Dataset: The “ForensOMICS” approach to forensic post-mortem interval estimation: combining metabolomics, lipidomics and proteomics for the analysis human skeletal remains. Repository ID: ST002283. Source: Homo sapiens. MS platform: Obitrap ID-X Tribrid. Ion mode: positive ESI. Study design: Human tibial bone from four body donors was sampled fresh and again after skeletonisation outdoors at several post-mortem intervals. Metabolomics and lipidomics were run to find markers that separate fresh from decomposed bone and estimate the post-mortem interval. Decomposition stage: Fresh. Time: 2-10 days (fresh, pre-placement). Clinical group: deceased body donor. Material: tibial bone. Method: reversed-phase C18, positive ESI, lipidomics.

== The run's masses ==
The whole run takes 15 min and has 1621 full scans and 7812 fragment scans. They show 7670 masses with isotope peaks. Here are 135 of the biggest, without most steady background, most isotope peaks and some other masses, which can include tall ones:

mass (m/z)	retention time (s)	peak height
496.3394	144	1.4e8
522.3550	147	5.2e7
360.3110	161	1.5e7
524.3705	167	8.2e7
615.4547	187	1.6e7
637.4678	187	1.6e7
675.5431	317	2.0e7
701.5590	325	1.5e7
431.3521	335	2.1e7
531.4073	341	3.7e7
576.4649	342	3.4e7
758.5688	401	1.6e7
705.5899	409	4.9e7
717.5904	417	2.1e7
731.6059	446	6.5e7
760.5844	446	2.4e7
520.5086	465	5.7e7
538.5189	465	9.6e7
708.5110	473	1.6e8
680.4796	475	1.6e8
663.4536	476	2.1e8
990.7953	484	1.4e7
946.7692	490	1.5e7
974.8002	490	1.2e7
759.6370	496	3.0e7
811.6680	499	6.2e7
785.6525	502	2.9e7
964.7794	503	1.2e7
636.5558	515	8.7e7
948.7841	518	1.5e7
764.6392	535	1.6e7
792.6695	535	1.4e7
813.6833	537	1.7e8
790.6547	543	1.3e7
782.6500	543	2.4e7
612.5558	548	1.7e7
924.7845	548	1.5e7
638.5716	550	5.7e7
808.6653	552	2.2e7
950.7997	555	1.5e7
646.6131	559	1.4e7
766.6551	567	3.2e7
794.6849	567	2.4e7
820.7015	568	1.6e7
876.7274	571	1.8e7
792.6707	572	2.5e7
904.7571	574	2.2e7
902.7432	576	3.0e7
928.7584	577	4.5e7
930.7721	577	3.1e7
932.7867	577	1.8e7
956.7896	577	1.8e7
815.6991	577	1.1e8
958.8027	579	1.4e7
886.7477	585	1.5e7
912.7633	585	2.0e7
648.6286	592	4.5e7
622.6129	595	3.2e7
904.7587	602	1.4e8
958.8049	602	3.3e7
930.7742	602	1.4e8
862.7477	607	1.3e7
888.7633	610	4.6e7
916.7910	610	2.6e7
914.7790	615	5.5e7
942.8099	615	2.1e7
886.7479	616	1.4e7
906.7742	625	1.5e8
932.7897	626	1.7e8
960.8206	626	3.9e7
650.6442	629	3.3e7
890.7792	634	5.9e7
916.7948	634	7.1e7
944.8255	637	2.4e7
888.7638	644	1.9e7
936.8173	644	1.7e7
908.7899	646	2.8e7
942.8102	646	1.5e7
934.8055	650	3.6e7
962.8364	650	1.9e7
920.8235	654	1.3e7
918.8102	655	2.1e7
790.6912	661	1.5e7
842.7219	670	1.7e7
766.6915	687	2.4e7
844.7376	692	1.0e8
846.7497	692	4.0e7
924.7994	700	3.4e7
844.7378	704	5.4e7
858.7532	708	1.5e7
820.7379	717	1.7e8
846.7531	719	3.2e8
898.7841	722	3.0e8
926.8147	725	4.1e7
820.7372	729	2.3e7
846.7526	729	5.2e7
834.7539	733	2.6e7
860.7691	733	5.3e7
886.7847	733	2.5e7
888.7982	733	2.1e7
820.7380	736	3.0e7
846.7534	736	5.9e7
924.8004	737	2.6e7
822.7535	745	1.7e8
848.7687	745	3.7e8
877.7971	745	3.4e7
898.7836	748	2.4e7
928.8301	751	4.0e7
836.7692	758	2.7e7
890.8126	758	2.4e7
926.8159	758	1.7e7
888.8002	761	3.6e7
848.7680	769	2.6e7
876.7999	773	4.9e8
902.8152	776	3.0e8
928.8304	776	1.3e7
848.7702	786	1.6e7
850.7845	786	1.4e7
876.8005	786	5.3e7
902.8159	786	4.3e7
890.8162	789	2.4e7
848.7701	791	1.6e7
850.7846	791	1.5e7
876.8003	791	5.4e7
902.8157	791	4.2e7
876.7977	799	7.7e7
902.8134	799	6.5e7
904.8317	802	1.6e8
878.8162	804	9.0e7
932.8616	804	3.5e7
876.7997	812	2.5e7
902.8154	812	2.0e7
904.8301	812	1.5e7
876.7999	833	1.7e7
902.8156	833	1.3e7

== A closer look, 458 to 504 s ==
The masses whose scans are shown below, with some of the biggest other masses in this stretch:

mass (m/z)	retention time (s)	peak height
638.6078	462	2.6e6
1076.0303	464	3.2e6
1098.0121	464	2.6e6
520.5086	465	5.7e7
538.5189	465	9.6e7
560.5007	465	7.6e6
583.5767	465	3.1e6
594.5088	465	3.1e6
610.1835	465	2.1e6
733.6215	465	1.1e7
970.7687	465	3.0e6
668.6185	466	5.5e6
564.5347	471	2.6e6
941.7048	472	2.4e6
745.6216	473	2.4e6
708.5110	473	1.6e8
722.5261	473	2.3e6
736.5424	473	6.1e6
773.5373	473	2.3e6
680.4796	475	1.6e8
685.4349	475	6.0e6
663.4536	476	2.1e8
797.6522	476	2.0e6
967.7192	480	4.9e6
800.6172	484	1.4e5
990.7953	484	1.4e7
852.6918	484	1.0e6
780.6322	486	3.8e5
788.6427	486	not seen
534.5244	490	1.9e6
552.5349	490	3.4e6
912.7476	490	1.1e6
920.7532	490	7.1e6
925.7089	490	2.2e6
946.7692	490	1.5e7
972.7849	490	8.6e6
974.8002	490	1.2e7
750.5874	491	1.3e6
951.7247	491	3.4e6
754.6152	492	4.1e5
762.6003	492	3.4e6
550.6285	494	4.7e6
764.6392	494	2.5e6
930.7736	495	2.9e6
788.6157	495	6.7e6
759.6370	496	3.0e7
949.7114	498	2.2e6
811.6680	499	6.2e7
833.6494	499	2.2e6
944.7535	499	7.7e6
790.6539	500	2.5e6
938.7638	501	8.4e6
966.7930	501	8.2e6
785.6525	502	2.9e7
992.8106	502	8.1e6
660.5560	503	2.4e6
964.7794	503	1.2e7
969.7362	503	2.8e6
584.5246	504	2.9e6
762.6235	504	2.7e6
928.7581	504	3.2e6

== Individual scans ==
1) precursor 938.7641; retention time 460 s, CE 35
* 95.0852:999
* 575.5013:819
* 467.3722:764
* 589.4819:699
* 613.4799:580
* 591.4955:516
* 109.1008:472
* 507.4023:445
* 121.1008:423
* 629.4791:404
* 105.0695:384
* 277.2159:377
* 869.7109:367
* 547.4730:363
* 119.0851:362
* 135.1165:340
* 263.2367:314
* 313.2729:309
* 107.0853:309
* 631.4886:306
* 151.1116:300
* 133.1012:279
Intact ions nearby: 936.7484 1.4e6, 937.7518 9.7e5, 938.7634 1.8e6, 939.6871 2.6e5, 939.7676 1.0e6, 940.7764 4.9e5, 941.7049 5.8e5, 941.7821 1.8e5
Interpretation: Fragments with one fitting formula: 151.1116 C10H15O+, 135.1165 C10H15+, 133.1012 C10H13+, 121.1008 C9H13+, 119.0851 C9H11+, 109.1008 C8H13+, 107.0853 C8H11+, 105.0695 C8H9+, 95.0852 C7H11+. No formula scored well. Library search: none.

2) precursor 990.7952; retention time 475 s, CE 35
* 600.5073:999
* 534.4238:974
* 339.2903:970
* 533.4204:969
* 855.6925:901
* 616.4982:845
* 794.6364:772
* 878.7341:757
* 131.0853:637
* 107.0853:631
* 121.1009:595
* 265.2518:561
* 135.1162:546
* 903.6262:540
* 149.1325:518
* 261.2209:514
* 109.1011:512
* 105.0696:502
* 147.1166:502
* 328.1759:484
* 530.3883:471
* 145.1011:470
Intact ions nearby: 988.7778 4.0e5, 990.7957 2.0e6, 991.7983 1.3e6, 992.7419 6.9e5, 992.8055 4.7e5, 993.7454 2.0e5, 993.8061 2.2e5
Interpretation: Fragments with one fitting formula: 149.1325 C11H17+, 147.1166 C11H15+, 145.1011 C11H13+, 135.1162 C10H15+, 131.0853 C10H11+, 121.1009 C9H13+, 109.1011 C8H13+, 107.0853 C8H11+, 105.0696 C8H9+. No formula scored well. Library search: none.

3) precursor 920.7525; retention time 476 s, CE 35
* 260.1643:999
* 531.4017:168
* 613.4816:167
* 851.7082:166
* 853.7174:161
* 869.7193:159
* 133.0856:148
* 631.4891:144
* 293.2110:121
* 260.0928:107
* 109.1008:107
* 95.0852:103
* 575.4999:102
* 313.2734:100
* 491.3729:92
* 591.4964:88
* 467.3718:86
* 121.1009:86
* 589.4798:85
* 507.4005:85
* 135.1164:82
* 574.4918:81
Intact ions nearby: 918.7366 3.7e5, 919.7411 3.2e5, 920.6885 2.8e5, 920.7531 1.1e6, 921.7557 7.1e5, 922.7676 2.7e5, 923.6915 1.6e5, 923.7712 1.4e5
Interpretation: Ion formula probably C55H102NO9+. This scan alone may not settle the call. Confidence 0.69.
Peak formulas, by exact mass:
m/z 591.4964 C37H67O5+
m/z 589.4798 C37H65O5+
m/z 575.4999 C37H67O4+
m/z 531.4017 C33H55O5+
m/z 491.3729 C30H51O5+
m/z 467.3718 C28H51O5+
m/z 313.2734 C19H37O3+
m/z 293.2110 C18H29O3+
m/z 260.1643 C16H22NO2+
m/z 135.1164 C10H15+
m/z 121.1009 C9H13+
m/z 109.1008 C8H13+
m/z 95.0852 C7H11+

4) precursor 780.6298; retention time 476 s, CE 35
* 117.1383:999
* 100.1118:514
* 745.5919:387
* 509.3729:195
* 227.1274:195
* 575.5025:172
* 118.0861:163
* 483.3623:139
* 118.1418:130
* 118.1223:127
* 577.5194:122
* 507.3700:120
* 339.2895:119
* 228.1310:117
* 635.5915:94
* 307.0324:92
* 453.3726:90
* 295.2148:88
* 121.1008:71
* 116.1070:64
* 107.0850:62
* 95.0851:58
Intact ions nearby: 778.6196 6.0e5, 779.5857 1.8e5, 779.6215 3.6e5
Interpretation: Losses from the precursor: H2O + NH3 to 745.5919. Fragments with one fitting formula: 121.1008 C9H13+, 118.1223 C6H16NO+, 118.0861 C5H12NO2+, 117.1383 C6H17N2+, 116.1070 C6H14NO+, 107.0850 C8H11+, 100.1118 C6H14N+, 95.0851 C7H11+. No formula scored well. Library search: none.

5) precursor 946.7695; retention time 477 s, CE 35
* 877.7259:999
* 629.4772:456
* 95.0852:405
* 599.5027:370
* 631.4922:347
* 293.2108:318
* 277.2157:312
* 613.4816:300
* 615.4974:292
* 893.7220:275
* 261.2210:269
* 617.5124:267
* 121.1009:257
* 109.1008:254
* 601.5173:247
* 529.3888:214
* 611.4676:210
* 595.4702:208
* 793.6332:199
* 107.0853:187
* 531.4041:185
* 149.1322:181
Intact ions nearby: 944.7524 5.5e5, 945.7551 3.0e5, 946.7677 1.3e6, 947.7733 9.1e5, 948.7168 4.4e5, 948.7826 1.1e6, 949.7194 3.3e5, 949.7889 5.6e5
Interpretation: Ion formula probably C57H104NO9+. Confidence 0.72.
Peak formulas, by exact mass:
m/z 893.7220 C57H97O7+ loss of 2 H2O + NH3
m/z 631.4922 C39H67O6+
m/z 629.4772 C39H65O6+
m/z 617.5124 C39H69O5+
m/z 615.4974 C39H67O5+
m/z 613.4816 C39H65O5+
m/z 601.5173 C39H69O4+
m/z 599.5027 C39H67O4+
m/z 531.4041 C33H55O5+
m/z 529.3888 C33H53O5+
m/z 293.2108 C18H29O3+
m/z 277.2157 C18H29O2+
m/z 261.2210 C18H29O+
m/z 149.1322 C11H17+
m/z 121.1009 C9H13+
m/z 109.1008 C8H13+
m/z 107.0853 C8H11+
m/z 95.0852 C7H11+

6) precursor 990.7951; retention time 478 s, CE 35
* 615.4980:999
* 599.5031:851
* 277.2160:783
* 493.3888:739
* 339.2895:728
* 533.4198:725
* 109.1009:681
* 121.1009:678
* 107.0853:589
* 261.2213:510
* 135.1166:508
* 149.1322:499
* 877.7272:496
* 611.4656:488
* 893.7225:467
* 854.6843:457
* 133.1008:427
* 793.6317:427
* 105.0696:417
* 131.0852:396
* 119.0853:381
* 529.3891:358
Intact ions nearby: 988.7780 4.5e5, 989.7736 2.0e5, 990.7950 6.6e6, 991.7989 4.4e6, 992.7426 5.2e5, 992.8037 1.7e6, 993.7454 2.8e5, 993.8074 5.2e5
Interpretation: Fragments with one fitting formula: 149.1322 C11H17+, 135.1166 C10H15+, 133.1008 C10H13+, 131.0852 C10H11+, 121.1009 C9H13+, 119.0853 C9H11+, 109.1009 C8H13+, 107.0853 C8H11+, 105.0696 C8H9+. No formula scored well. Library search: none.

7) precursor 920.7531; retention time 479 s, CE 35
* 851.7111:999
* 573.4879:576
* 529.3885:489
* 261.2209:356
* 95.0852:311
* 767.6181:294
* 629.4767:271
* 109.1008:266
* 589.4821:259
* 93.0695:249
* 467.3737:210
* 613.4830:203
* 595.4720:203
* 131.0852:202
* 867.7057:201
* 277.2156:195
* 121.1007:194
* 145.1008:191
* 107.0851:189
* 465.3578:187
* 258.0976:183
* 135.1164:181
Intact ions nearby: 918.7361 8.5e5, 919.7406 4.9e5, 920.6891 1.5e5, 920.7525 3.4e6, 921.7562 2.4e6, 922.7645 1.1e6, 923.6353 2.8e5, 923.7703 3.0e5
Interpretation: Ion formula probably C55H102NO9+. Confidence 0.71.
Peak formulas, by exact mass:
m/z 867.7057 C55H95O7+ loss of 2 H2O + NH3
m/z 589.4821 C37H65O5+
m/z 573.4879 C37H65O4+
m/z 467.3737 C28H51O5+
m/z 465.3578 C28H49O5+
m/z 277.2156 C18H29O2+
m/z 261.2209 C18H29O+
m/z 145.1008 C11H13+
m/z 135.1164 C10H15+
m/z 131.0852 C10H11+
m/z 121.1007 C9H13+
m/z 109.1008 C8H13+
m/z 107.0851 C8H11+
m/z 95.0852 C7H11+
m/z 93.0695 C7H9+

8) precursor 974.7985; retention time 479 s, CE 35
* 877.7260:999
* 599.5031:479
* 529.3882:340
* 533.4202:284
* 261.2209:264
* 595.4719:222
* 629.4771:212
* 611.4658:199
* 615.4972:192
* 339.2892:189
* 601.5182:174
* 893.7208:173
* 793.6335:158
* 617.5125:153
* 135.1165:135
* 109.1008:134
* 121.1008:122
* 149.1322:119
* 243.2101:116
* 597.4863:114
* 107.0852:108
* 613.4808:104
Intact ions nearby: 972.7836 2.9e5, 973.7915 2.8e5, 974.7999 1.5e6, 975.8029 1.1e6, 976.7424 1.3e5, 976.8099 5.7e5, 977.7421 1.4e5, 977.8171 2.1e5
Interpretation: Fragments with one fitting formula: 149.1322 C11H17+, 135.1165 C10H15+, 121.1008 C9H13+, 109.1008 C8H13+, 107.0852 C8H11+. No formula scored well. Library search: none.

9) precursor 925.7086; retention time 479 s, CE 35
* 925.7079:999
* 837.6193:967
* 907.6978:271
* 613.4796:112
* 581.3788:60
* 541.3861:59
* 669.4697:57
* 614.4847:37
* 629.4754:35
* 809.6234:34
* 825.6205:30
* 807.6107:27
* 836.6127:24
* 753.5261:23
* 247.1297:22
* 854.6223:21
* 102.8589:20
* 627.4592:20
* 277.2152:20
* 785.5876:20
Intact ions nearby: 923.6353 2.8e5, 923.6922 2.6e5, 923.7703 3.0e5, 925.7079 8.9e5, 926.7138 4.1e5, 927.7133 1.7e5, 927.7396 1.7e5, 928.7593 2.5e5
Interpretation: Ion formula probably C55H98NaO9+.
Peak formulas, by exact mass:
m/z 925.7079 C55H98NaO9+ precursor
m/z 907.6978 C55H96NaO8+ loss of H2O
m/z 837.6193 C50H86NaO8+ loss of C5H12O
m/z 669.4697 C39H66NaO7+
m/z 581.3788 C34H54NaO6+

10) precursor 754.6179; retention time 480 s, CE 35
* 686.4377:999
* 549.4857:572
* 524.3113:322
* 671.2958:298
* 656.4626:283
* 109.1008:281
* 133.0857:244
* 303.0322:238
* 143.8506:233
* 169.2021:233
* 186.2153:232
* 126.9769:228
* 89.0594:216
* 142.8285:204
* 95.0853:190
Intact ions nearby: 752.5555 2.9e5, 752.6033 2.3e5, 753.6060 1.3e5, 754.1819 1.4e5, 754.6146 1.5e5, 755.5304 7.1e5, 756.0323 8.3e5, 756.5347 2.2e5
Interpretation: Fragments with one fitting formula: 133.0857 C6H13O3+, 109.1008 C8H13+, 95.0853 C7H11+, 89.0594 C4H9O2+. No formula scored well. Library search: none.

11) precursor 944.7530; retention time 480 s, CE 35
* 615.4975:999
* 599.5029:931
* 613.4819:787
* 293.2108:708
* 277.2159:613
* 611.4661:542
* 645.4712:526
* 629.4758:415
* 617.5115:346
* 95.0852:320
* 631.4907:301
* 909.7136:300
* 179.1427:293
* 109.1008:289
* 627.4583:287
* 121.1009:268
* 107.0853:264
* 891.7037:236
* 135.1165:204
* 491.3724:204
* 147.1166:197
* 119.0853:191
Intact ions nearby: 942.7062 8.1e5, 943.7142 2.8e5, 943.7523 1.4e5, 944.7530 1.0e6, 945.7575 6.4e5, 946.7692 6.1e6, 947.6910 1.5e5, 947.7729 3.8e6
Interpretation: Likely formula C57H98O9 ([M+NH4]+, ion C57H102NO9+). Confidence 0.78.
Peak formulas, by exact mass:
m/z 909.7136 C57H97O8+ loss of H2O + NH3
m/z 891.7037 C57H95O7+ loss of 2 H2O + NH3
m/z 645.4712 C39H65O7+
m/z 631.4907 C39H67O6+
m/z 629.4758 C39H65O6+
m/z 627.4583 C39H63O6+
m/z 617.5115 C39H69O5+
m/z 615.4975 C39H67O5+
m/z 613.4819 C39H65O5+
m/z 611.4661 C39H63O5+
m/z 599.5029 C39H67O4+
m/z 491.3724 C30H51O5+
m/z 293.2108 C18H29O3+
m/z 277.2159 C18H29O2+
m/z 179.1427 C12H19O+
m/z 147.1166 C11H15+
m/z 135.1165 C10H15+
m/z 121.1009 C9H13+
m/z 119.0853 C9H11+
m/z 109.1008 C8H13+
m/z 107.0853 C8H11+
m/z 95.0852 C7H11+

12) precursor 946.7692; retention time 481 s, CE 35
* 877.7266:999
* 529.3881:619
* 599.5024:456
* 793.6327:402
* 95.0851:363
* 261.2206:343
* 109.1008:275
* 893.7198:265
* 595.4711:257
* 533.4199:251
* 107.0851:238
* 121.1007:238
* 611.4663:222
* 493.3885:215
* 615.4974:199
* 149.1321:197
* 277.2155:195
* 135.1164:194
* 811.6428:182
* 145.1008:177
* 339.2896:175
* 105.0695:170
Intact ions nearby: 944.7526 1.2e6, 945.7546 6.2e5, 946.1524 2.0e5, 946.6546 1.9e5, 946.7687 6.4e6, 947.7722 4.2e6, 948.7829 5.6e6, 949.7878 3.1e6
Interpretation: Ion formula probably C57H104NO9+. Confidence 0.72.
Peak formulas, by exact mass:
m/z 893.7198 C57H97O7+ loss of 2 H2O + NH3
m/z 615.4974 C39H67O5+
m/z 599.5024 C39H67O4+
m/z 533.4199 C33H57O5+
m/z 529.3881 C33H53O5+
m/z 493.3885 C30H53O5+
m/z 339.2896 C21H39O3+
m/z 277.2155 C18H29O2+
m/z 261.2206 C18H29O+
m/z 149.1321 C11H17+
m/z 145.1008 C11H13+
m/z 135.1164 C10H15+
m/z 121.1007 C9H13+
m/z 109.1008 C8H13+
m/z 107.0851 C8H11+
m/z 105.0695 C8H9+
m/z 95.0851 C7H11+

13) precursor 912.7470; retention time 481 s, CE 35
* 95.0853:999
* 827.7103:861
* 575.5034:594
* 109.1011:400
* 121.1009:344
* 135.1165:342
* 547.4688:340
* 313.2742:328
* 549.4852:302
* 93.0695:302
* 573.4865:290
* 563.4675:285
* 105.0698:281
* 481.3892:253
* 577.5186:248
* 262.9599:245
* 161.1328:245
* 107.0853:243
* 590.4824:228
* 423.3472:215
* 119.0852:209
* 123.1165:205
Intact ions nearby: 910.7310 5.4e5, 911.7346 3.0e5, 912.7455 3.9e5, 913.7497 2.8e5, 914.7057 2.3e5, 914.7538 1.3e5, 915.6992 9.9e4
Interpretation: Fragments with one fitting formula: 135.1165 C10H15+, 123.1165 C9H15+, 121.1009 C9H13+, 119.0852 C9H11+, 109.1011 C8H13+, 107.0853 C8H11+, 105.0698 C8H9+, 95.0853 C7H11+, 93.0695 C7H9+. No formula scored well. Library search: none.

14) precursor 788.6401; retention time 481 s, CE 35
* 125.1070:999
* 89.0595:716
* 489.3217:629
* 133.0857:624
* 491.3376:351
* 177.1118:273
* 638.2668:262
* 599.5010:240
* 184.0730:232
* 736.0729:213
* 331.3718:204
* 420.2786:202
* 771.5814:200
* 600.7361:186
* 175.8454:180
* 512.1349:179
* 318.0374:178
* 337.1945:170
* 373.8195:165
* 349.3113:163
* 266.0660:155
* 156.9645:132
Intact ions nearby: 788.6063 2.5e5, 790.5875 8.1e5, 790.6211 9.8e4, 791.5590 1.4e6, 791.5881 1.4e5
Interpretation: Fragments with one fitting formula: 133.0857 C6H13O3+, 125.1070 C7H13N2+, 89.0595 C4H9O2+. No formula scored well. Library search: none.

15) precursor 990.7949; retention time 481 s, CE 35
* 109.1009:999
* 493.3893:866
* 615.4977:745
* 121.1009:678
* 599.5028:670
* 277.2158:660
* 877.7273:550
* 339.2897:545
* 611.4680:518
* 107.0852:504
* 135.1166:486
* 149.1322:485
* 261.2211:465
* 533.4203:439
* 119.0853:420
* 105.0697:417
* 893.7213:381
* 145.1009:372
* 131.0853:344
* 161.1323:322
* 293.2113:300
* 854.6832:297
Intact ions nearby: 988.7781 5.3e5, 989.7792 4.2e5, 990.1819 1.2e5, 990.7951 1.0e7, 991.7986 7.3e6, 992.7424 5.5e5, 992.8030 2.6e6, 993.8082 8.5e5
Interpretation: Fragments with one fitting formula: 161.1323 C12H17+, 149.1322 C11H17+, 145.1009 C11H13+, 135.1166 C10H15+, 131.0853 C10H11+, 121.1009 C9H13+, 119.0853 C9H11+, 109.1009 C8H13+, 107.0852 C8H11+, 105.0697 C8H9+. No formula scored well. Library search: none.

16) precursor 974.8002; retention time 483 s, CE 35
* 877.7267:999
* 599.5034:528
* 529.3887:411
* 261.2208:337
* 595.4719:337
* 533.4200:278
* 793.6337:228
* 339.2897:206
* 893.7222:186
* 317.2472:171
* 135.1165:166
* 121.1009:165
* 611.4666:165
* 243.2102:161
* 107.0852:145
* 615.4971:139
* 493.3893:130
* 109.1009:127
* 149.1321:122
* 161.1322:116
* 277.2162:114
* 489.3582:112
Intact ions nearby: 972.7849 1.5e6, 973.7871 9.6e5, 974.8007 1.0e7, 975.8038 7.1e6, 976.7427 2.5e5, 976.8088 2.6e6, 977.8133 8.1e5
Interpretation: Fragments with one fitting formula: 161.1322 C12H17+, 149.1321 C11H17+, 135.1165 C10H15+, 121.1009 C9H13+, 109.1009 C8H13+, 107.0852 C8H11+. No formula scored well. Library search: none.

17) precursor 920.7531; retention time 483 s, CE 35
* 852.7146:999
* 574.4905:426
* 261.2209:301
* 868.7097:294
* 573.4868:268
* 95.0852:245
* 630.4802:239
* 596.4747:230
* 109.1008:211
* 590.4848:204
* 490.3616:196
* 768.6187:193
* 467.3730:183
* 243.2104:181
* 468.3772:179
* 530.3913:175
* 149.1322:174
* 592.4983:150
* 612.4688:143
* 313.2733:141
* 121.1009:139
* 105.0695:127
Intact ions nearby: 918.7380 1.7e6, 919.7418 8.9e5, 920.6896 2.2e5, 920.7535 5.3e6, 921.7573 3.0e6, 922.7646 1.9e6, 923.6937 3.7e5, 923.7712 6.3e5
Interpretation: Ion formula probably C55H102NO9+. This scan alone may not settle the call.

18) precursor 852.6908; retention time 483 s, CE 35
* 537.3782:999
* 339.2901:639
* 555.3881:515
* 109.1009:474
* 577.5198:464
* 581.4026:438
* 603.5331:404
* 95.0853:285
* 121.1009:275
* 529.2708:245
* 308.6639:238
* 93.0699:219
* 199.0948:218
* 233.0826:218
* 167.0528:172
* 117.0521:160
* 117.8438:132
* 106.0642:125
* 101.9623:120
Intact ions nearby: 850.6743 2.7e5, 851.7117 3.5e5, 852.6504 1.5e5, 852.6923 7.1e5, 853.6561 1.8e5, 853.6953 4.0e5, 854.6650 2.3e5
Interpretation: Fragments with one fitting formula: 121.1009 C9H13+, 109.1009 C8H13+, 95.0853 C7H11+, 93.0699 C7H9+. No formula scored well. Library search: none.

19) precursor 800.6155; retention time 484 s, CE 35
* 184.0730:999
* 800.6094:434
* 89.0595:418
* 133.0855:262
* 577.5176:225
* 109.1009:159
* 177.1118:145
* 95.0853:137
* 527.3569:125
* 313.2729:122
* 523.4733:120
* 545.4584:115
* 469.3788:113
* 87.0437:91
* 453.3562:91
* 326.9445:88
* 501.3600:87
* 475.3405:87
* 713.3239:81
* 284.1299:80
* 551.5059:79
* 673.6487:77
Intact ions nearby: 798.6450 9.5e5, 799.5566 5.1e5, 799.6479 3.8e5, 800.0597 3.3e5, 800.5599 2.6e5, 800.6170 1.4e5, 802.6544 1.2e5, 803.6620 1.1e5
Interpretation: Ion formula probably C45H87NO8P+. Confidence 0.79. Likely class: Glycerophospholipids. The spectrum may be mixed.
Peak formulas, by exact mass:
m/z 800.6094 C45H87NO8P+ precursor
m/z 577.5176 C37H69O4+
m/z 469.3788 C28H54O3P+
m/z 453.3562 C27H49O5+
m/z 313.2729 C19H37O3+
m/z 184.0730 C5H15NO4P+
m/z 109.1009 C8H13+
m/z 95.0853 C7H11+
m/z 87.0437 C4H7O2+

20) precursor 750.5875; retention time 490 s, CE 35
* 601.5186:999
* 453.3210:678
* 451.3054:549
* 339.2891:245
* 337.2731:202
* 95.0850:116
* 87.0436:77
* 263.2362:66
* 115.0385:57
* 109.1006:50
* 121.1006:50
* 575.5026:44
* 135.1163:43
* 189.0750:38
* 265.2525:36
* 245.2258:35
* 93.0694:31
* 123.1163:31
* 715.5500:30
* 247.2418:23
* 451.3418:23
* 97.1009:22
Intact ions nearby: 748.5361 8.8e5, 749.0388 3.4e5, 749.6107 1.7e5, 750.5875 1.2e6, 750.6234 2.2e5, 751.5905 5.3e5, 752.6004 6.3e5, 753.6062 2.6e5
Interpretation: Ion formula C44H80NO8+; adduct and structure open. Confidence 0.99.
Peak formulas, by exact mass:
m/z 601.5186 C39H69O4+
m/z 575.5026 C37H67O4+
m/z 453.3210 C26H45O6+
m/z 451.3054 C26H43O6+
m/z 339.2891 C21H39O3+
m/z 337.2731 C21H37O3+
m/z 263.2362 C18H31O+
m/z 135.1163 C10H15+
m/z 121.1006 C9H13+
m/z 115.0385 C5H7O3+
m/z 109.1006 C8H13+
m/z 95.0850 C7H11+
m/z 87.0436 C4H7O2+

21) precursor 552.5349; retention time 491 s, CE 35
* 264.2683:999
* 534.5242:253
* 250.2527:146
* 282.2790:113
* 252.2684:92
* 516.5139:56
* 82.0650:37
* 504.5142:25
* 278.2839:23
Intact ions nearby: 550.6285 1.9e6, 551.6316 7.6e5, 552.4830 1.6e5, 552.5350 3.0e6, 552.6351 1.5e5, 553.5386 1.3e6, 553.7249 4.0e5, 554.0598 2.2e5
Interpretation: Fragments are those of a ceramide. Mass fits Cer 18:1;O2/17:0, C35H69NO3, as [M+H]+.
Peak formulas, by exact mass:
m/z 534.5242 C35H68NO2+ loss of H2O
m/z 516.5139 C35H66NO+ loss of 2 H2O
m/z 282.2790 C18H36NO+
m/z 264.2683 C18H34N+
m/z 252.2684 C17H34N+
m/z 250.2527 C17H32N+

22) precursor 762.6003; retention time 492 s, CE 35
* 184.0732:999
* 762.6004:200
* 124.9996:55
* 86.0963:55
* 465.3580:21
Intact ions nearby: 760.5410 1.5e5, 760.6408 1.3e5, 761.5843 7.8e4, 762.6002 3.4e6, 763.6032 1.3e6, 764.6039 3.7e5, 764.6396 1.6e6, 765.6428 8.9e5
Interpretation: Level 3: PC 34:0 | C42H84NO8P | [M+H]+. Sum composition; the individual chains are not resolved.
Peak formulas, by exact mass:
m/z 762.6004 C42H85NO8P+ precursor
m/z 184.0732 C5H15NO4P+
m/z 124.9996 C2H6O4P+
m/z 86.0963 C5H12N+

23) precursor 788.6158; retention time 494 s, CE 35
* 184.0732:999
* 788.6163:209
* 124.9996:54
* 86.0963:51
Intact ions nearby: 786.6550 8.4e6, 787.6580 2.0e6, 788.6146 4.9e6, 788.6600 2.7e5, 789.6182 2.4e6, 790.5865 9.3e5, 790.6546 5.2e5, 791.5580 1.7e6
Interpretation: Lipid: PC 36:1 (C44H86NO8P, [M+H]+).
Peak formulas, by exact mass:
m/z 788.6163 C44H87NO8P+ precursor
m/z 184.0732 C5H15NO4P+
m/z 124.9996 C2H6O4P+
m/z 86.0963 C5H12N+

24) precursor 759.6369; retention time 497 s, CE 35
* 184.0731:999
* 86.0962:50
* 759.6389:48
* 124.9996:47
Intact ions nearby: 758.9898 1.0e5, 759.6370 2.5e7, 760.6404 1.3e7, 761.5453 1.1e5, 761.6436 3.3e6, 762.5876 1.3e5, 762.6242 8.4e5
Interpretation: Likely formula C43H87N2O6P ([M+H]+, ion C43H88N2O6P+). Confidence 0.98.
Peak formulas, by exact mass:
m/z 759.6389 C43H88N2O6P+ precursor
m/z 184.0731 C5H15NO4P+
m/z 124.9996 C2H6O4P+
m/z 86.0962 C5H12N+

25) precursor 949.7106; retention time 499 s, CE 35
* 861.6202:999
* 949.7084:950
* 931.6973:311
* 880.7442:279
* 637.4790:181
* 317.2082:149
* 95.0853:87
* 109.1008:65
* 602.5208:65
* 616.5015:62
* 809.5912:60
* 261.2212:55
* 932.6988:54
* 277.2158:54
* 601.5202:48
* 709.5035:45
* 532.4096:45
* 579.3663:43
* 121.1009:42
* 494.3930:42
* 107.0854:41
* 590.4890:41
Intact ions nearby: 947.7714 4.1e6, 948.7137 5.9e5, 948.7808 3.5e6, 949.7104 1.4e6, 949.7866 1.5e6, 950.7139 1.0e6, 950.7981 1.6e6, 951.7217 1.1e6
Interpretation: This mass peaks at the same time as that of scan 11, and the two masses fit one molecule, C57H98O9, as [M+NH4]+ there and [M+Na]+ here. That would make the ion C57H98NaO9+.
Peak formulas, by exact mass:
m/z 949.7084 C57H98NaO9+ precursor
m/z 931.6973 C57H96NaO8+ loss of H2O
m/z 861.6202 C52H86NaO8+ loss of C5H12O
m/z 709.5035 C44H69O7+
m/z 579.3663 C34H52NaO6+
m/z 317.2082 C18H30NaO3+
m/z 277.2158 C18H29O2+
m/z 261.2212 C18H29O+
m/z 121.1009 C9H13+
m/z 109.1008 C8H13+
m/z 107.0854 C8H11+
m/z 95.0853 C7H11+

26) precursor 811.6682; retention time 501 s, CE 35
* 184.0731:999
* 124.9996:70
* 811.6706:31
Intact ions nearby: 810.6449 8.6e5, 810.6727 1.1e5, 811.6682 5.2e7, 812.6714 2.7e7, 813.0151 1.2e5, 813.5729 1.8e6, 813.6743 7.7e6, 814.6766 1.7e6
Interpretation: Likely formula C47H91N2O6P ([M+H]+, ion C47H92N2O6P+). Confidence 0.95.
Peak formulas, by exact mass:
m/z 811.6706 C47H92N2O6P+ precursor
m/z 184.0731 C5H15NO4P+
m/z 124.9996 C2H6O4P+

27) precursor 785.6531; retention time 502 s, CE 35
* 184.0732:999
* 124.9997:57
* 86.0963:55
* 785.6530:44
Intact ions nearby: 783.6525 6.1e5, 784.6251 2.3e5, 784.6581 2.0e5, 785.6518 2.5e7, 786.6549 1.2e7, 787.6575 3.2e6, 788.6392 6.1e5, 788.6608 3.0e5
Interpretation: Lipid SM 40:2;O2 (C45H89N2O6P, [M+H]+); chains and positions are not fixed. Confidence 0.97.
Peak formulas, by exact mass:
m/z 785.6530 C45H90N2O6P+ precursor
m/z 184.0732 C5H15NO4P+
m/z 124.9997 C2H6O4P+
m/z 86.0963 C5H12N+

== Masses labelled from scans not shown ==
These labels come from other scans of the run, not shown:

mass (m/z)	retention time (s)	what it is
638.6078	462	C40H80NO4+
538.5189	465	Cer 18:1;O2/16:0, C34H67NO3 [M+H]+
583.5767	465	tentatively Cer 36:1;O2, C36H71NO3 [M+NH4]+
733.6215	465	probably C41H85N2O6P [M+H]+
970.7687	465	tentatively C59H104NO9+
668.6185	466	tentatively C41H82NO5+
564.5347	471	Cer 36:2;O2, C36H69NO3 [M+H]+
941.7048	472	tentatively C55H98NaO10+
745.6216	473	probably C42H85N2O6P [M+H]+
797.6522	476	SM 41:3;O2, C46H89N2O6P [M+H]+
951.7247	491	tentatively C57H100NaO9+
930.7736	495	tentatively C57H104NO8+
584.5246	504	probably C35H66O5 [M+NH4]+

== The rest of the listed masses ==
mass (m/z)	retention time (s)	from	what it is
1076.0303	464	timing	probably [2M+H]+ of the molecule that gives 538.5189 (Cer 18:1;O2/16:0)
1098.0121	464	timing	probably [2M+Na]+ of the molecule that gives 538.5189 (Cer 18:1;O2/16:0)
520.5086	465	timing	probably [M+H-H2O]+ of the molecule that gives 538.5189 (Cer 18:1;O2/16:0)
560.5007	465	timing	probably [M+Na]+ of the molecule that gives 538.5189 (Cer 18:1;O2/16:0)
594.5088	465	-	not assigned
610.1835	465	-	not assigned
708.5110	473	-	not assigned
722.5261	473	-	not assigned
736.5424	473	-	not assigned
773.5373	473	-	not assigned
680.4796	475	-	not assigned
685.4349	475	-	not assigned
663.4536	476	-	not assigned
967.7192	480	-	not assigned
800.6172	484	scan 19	tentatively C45H87NO8P+ (the spectrum may be mixed)
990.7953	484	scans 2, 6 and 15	not assigned
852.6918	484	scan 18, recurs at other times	not assigned (perhaps background, or a peak's tail)
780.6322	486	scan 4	not assigned
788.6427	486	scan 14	not assigned
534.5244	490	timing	probably [M+H-H2O]+ of the molecule that gives 552.5349 (Cer 18:1;O2/17:0)
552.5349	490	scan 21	Cer 18:1;O2/17:0, C35H69NO3 [M+H]+
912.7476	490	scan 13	not assigned
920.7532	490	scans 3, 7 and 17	tentatively C55H102NO9+
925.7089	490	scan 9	tentatively C55H98NaO9+
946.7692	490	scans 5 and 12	tentatively C57H104NO9+
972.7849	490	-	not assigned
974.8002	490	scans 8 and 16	not assigned
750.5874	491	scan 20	C44H80NO8+
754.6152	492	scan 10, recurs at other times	not assigned (perhaps background, or a peak's tail)
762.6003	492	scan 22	PC 34:0, C42H84NO8P [M+H]+
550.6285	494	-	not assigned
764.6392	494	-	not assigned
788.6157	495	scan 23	PC 36:1, C44H86NO8P [M+H]+
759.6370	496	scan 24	probably C43H87N2O6P [M+H]+
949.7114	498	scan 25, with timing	probably [M+Na]+ of the molecule that gives 944.7535 (C57H98O9)
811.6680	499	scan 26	probably C47H91N2O6P [M+H]+
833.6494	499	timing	probably [M+Na]+ of the molecule that gives 811.6680 (C47H91N2O6P)
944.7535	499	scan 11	probably C57H98O9 [M+NH4]+
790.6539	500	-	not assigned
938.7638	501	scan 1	not assigned
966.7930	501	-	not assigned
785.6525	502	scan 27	SM 40:2;O2, C45H89N2O6P [M+H]+
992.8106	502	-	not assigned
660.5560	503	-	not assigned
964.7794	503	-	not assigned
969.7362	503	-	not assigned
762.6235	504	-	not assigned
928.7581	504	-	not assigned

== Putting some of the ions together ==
- At 465 s, 5 masses probably come from one molecule, Cer 18:1;O2/16:0 (C34H67NO3): 538.5189 [M+H]+, 560.5007 [M+Na]+, 520.5086 [M+H-H2O]+, 1076.0303 [2M+H]+ and 1098.0121 [2M+Na]+.
- At 490 s, 2 masses probably come from one molecule, Cer 18:1;O2/17:0 (C35H69NO3): 552.5349 [M+H]+ and 534.5244 [M+H-H2O]+.
- At 499 s, 2 masses probably come from one molecule, C47H91N2O6P: 811.6680 [M+H]+ and 833.6494 [M+Na]+.
- At 499 s, 2 masses probably come from one molecule, C57H98O9: 944.7535 [M+NH4]+ and 949.7114 [M+Na]+.